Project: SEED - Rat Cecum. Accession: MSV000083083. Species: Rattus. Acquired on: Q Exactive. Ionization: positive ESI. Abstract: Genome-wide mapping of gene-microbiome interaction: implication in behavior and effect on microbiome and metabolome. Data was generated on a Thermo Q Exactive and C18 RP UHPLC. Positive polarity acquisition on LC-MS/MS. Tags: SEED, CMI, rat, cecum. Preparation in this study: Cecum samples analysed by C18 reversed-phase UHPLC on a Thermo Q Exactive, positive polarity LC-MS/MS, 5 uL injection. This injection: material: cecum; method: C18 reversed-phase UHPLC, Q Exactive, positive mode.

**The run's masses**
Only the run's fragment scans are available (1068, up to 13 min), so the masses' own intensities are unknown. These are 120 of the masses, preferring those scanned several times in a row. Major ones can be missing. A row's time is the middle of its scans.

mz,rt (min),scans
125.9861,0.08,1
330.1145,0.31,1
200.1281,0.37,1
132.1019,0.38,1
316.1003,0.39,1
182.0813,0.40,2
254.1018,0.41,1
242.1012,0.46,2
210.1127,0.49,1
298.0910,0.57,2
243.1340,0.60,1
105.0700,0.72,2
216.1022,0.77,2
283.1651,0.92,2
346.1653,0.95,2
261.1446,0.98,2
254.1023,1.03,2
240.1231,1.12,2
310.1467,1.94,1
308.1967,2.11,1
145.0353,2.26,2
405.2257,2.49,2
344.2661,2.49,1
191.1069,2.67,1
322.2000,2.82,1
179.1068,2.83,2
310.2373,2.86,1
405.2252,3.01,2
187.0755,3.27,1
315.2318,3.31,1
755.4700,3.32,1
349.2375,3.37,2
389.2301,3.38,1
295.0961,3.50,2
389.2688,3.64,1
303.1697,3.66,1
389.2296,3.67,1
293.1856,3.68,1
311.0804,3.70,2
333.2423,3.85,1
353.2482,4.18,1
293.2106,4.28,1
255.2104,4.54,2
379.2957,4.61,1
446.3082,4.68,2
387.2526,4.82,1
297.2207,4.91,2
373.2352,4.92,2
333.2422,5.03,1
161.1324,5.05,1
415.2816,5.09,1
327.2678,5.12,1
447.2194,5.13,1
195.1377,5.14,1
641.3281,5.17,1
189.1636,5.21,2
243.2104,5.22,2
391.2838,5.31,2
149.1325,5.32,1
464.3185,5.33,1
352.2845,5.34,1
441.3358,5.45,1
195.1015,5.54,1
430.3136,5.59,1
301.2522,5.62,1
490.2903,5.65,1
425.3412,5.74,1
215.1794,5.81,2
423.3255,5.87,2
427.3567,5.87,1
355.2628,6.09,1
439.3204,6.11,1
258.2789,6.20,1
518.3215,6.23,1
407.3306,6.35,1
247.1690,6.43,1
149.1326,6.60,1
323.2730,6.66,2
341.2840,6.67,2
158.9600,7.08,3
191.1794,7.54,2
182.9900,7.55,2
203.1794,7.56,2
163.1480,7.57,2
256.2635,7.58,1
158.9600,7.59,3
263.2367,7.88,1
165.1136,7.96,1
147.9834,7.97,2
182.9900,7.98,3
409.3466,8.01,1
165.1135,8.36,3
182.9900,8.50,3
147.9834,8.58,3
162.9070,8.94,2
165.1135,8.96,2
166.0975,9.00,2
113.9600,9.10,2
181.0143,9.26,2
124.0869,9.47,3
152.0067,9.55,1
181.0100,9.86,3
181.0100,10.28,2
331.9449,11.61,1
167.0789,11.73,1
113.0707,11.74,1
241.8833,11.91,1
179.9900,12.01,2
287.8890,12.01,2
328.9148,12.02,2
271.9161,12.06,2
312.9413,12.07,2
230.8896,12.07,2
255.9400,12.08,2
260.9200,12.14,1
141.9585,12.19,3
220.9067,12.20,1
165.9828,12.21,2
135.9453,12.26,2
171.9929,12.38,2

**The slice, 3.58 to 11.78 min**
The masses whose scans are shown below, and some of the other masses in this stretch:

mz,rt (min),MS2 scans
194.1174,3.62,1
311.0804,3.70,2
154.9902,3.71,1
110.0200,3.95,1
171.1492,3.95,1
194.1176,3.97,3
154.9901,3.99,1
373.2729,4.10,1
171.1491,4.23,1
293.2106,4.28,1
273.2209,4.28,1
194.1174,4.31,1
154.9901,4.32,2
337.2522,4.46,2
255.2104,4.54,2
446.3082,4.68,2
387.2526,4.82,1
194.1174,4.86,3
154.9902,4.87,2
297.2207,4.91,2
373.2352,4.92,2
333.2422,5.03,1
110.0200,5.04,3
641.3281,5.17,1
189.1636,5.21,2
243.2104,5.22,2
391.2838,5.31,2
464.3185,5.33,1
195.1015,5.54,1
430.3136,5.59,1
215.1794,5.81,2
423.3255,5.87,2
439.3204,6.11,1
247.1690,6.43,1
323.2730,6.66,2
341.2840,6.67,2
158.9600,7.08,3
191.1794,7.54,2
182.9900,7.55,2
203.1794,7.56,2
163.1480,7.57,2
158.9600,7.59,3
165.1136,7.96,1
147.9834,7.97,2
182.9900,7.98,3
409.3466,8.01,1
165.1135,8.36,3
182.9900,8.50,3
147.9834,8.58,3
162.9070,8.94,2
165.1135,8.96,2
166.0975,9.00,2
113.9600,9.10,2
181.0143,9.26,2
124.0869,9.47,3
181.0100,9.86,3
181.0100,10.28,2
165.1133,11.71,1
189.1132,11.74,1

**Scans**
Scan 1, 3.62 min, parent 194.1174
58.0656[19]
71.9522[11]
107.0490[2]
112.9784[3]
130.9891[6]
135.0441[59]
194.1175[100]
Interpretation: Likely formula C11H16NO2 ([M]+, ion C11H16NO2+). Estimated probability 0.81.
Fragment ions: 58.0656 C3H8N+; 135.0441 C8H7O2+ (loss of C3H9N); 194.1175 C11H16NO2+ precursor
Ranked candidates for C11H16NO2 [M]+: (4-carboxyphenyl)methyl-trimethylazanium, C[N+](C)(C)Cc1ccc(C(=O)O)cc1: 0.48; (3-carboxyphenyl)methyl-trimethylazanium, C[N+](C)(C)Cc1cccc(C(=O)O)c1: 0.03; something else: 0.49

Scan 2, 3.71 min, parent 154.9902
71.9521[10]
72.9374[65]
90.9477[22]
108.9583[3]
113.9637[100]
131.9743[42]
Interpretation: Reads as inorganic or metal-containing ion. Estimated probability 0.80.

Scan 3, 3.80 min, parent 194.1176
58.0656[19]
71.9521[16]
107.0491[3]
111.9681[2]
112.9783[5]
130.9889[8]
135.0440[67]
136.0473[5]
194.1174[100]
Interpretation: Likely formula C11H16NO2 ([M]+, ion C11H16NO2+). Estimated probability 0.81.
Fragment ions: 58.0656 C3H8N+; 107.0491 C7H7O+ (loss of C4H9NO); 135.0440 C8H7O2+ (loss of C3H9N); 194.1174 C11H16NO2+ precursor
Ranked candidates for C11H16NO2 [M]+: (4-carboxyphenyl)methyl-trimethylazanium, C[N+](C)(C)Cc1ccc(C(=O)O)cc1: 0.48; (3-carboxyphenyl)methyl-trimethylazanium, C[N+](C)(C)Cc1cccc(C(=O)O)c1: 0.03; something else: 0.49

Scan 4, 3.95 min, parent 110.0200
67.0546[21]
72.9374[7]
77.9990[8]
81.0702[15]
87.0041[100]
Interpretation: Reads as inorganic or metal-containing ion. A better scan would help confirm this. Estimated probability 0.90.

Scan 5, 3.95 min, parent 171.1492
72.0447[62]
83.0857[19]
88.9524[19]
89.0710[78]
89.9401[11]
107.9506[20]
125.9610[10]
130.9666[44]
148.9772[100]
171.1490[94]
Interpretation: Ion formula probably C9H19N2O+.

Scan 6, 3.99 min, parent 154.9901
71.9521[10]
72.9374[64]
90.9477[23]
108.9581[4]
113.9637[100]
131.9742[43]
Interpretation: Reads as inorganic or metal-containing ion. Estimated probability 0.80.

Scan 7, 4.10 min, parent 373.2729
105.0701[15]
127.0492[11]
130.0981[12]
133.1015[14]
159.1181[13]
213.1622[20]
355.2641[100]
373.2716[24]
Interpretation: Likely formula C24H36O3 ([M+H]+, ion C24H37O3+). Estimated probability 0.82.
Fragment ions: 105.0701 C8H9+; 133.1015 C10H13+; 355.2641 C24H35O2+ (loss of H2O); 373.2716 C24H37O3+ precursor
Ranked candidates for C24H40O5 [M+H-2H2O]+: cholic acid, CC(CCC(=O)O)C1CCC2C3C(O)CC4CC(O)CCC4(C)C3CC(O)C12C: 0.11; something else: 0.89

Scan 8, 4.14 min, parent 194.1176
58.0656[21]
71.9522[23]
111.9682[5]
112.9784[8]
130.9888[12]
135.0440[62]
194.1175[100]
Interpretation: Likely formula C11H16NO2 ([M]+, ion C11H16NO2+). Estimated probability 0.81.
Fragment ions: 58.0656 C3H8N+; 135.0440 C8H7O2+ (loss of C3H9N); 194.1175 C11H16NO2+ precursor
Ranked candidates for C11H16NO2 [M]+: (4-carboxyphenyl)methyl-trimethylazanium, C[N+](C)(C)Cc1ccc(C(=O)O)cc1: 0.48; (3-carboxyphenyl)methyl-trimethylazanium, C[N+](C)(C)Cc1cccc(C(=O)O)c1: 0.03; something else: 0.49

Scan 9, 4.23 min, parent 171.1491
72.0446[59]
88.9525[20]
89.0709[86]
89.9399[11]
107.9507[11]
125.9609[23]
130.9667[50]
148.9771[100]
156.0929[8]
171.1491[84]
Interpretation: Ion formula probably C9H19N2O+.

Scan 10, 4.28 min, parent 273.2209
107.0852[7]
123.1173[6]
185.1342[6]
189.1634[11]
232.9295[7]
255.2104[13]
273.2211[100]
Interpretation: Likely formula C19H28O ([M+H]+, ion C19H29O+). Estimated probability 0.70.
Fragment ions: 107.0852 C8H11+; 123.1173 C9H15+; 189.1634 C14H21+ (loss of C5H8O); 255.2104 C19H27+ (loss of H2O); 273.2211 C19H29O+ precursor
Ranked candidates: 5a-Androst-3-en-17-one, CC12CCC3C(CCC4C=CCCC43C)C1CCC2=O as [M+H]+: 0.28; Dihydrotestosterone, CC12CCC3C(CCC4CC(=O)CCC43C)C1CCC2O as [M+H-H2O]+: 0.05; CC12CCCC=C1C=CC1C2CCC2(C)C(O)CCC12 as [M+H]+: 0.04; something else: 0.63

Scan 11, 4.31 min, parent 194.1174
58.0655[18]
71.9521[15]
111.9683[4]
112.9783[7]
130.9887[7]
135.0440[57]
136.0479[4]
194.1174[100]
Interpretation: Likely formula C11H16NO2 ([M]+, ion C11H16NO2+). Estimated probability 0.81.
Fragment ions: 58.0655 C3H8N+; 135.0440 C8H7O2+ (loss of C3H9N); 194.1174 C11H16NO2+ precursor
Ranked candidates for C11H16NO2 [M]+: (4-carboxyphenyl)methyl-trimethylazanium, C[N+](C)(C)Cc1ccc(C(=O)O)cc1: 0.48; (3-carboxyphenyl)methyl-trimethylazanium, C[N+](C)(C)Cc1cccc(C(=O)O)c1: 0.03; something else: 0.49

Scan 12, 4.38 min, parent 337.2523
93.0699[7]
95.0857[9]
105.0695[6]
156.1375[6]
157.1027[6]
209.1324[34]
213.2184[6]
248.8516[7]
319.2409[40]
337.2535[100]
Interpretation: Ion formula probably C24H33O+. Estimated probability 0.68.
Fragment ions: 93.0699 C7H9+; 95.0857 C7H11+; 105.0695 C8H9+; 209.1324 C16H17+; 319.2409 C24H31+ (loss of H2O); 337.2535 C24H33O+ precursor

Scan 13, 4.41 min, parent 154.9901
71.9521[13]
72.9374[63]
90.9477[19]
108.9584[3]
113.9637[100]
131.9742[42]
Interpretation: Reads as inorganic or metal-containing ion. Estimated probability 0.80.

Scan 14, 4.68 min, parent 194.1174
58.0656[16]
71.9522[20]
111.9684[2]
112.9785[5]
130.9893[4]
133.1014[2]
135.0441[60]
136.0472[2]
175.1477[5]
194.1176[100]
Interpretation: Likely formula C11H16NO2 ([M]+, ion C11H16NO2+). Estimated probability 0.80.
Fragment ions: 58.0656 C3H8N+; 135.0441 C8H7O2+ (loss of C3H9N); 194.1176 C11H16NO2+ precursor
Ranked candidates for C11H16NO2 [M]+: (4-carboxyphenyl)methyl-trimethylazanium, C[N+](C)(C)Cc1ccc(C(=O)O)cc1: 0.48; (3-carboxyphenyl)methyl-trimethylazanium, C[N+](C)(C)Cc1cccc(C(=O)O)c1: 0.03; something else: 0.49

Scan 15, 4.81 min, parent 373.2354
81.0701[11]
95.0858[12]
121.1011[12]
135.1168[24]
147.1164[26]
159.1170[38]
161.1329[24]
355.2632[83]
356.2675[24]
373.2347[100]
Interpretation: Ion formula probably C21H34NaO4+. Estimated probability 0.50.
Fragment ions: 81.0701 C6H9+; 95.0858 C7H11+; 121.1011 C9H13+; 135.1168 C10H15+; 147.1164 C11H15+; 159.1170 C12H15+; 161.1329 C12H17+; 373.2347 C21H34NaO4+ precursor
Ranked candidates for C21H34O4 [M+Na]+: Tetrahydrocorticosterone, CC12CC(O)C3C(CCC4CC(O)CCC43C)C1CCC2C(=O)CO: 0.38; something else: 0.62

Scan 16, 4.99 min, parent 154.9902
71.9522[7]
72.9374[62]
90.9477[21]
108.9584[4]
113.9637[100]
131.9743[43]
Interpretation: Reads as inorganic or metal-containing ion. Estimated probability 0.80.

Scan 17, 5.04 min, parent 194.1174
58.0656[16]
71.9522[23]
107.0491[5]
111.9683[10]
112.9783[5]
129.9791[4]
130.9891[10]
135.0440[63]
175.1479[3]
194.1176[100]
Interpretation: Likely formula C11H16NO2 ([M]+, ion C11H16NO2+). Estimated probability 0.81.
Fragment ions: 58.0656 C3H8N+; 107.0491 C7H7O+ (loss of C4H9NO); 135.0440 C8H7O2+ (loss of C3H9N); 194.1176 C11H16NO2+ precursor
Ranked candidates for C11H16NO2 [M]+: (4-carboxyphenyl)methyl-trimethylazanium, C[N+](C)(C)Cc1ccc(C(=O)O)cc1: 0.48; (3-carboxyphenyl)methyl-trimethylazanium, C[N+](C)(C)Cc1cccc(C(=O)O)c1: 0.03; something else: 0.49

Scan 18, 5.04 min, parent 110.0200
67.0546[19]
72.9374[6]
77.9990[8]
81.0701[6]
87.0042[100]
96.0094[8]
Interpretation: Reads as inorganic or metal-containing ion. A better scan would help confirm this. Estimated probability 0.90.

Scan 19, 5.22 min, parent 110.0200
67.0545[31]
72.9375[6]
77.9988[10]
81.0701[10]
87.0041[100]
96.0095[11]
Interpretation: Reads as inorganic or metal-containing ion. A better scan would help confirm this. Estimated probability 0.90.

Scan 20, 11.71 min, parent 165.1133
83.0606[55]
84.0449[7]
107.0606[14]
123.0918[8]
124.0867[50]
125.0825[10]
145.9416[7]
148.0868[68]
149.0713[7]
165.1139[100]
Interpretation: The ion is C8H13N4+. Estimated probability 1.00.
Fragment ions: 83.0606 C4H7N2+ (loss of C4H6N2); 107.0606 C6H7N2+ (loss of C2H6N2); 123.0918 C7H11N2+ (loss of CH2N2); 124.0867 C6H10N3+ (loss of C2H3N); 125.0825 C5H9N4+ (loss of C3H4); 148.0868 C8H10N3+ (loss of NH3); 165.1139 C8H13N4+ precursor

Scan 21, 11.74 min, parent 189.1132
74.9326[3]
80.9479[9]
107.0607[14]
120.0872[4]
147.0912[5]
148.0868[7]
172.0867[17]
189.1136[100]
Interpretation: The ion is C10H13N4+. Estimated probability 0.99.
Fragment ions: 107.0607 C6H7N2+ (loss of C4H6N2); 147.0912 C9H11N2+ (loss of CH2N2); 148.0868 C8H10N3+ (loss of C2H3N); 172.0867 C10H10N3+ (loss of NH3); 189.1136 C10H13N4+ precursor

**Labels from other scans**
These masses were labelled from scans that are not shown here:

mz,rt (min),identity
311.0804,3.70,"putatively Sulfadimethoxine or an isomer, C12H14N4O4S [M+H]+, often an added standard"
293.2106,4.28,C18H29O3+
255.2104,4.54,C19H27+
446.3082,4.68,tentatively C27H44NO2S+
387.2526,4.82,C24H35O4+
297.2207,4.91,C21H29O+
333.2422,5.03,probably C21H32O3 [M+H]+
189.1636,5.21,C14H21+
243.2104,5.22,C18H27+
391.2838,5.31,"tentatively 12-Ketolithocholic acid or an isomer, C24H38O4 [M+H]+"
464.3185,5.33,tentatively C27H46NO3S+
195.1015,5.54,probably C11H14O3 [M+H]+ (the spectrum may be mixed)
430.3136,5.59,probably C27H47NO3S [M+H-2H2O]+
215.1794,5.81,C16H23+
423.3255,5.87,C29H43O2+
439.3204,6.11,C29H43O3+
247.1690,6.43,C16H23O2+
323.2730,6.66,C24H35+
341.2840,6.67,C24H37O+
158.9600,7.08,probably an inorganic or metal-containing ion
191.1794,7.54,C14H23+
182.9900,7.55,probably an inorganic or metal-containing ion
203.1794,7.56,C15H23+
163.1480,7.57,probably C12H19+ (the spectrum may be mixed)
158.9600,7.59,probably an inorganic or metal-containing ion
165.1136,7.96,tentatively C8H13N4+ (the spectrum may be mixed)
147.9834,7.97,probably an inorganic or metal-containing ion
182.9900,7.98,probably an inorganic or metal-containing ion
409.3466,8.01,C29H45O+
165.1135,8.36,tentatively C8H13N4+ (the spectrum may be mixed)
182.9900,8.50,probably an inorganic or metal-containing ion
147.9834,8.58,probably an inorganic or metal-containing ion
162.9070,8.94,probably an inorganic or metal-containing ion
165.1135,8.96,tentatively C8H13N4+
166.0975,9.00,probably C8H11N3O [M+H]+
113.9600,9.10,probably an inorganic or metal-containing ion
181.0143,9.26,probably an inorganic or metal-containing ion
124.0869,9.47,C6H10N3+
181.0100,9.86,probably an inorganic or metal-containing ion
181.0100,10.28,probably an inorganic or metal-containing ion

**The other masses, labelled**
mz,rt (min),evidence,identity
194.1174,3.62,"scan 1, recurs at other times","probably C11H16NO2 [M]+ (perhaps background, or a peak's tail)"
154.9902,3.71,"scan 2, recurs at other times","probably an inorganic or metal-containing ion (perhaps background, or a peak's tail)"
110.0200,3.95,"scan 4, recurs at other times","probably an inorganic or metal-containing ion (perhaps background, or a peak's tail)"
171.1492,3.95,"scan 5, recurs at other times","tentatively C9H19N2O+ (perhaps background, or a peak's tail)"
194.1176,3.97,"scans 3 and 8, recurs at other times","probably C11H16NO2 [M]+ (perhaps background, or a peak's tail)"
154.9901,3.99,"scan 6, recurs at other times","probably an inorganic or metal-containing ion (perhaps background, or a peak's tail)"
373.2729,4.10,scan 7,probably C24H36O3 [M+H]+
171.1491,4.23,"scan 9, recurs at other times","tentatively C9H19N2O+ (perhaps background, or a peak's tail)"
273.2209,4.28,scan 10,probably C19H28O [M+H]+
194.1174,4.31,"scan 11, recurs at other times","probably C11H16NO2 [M]+ (perhaps background, or a peak's tail)"
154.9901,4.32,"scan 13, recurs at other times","probably an inorganic or metal-containing ion (perhaps background, or a peak's tail)"
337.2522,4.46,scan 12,tentatively C24H33O+
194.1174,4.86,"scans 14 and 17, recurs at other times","probably C11H16NO2 [M]+ (perhaps background, or a peak's tail)"
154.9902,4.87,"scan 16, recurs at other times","probably an inorganic or metal-containing ion (perhaps background, or a peak's tail)"
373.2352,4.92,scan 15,tentatively C21H34NaO4+
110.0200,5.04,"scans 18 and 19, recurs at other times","probably an inorganic or metal-containing ion (perhaps background, or a peak's tail)"
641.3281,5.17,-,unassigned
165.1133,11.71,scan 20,C8H13N4+
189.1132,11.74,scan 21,C10H13N4+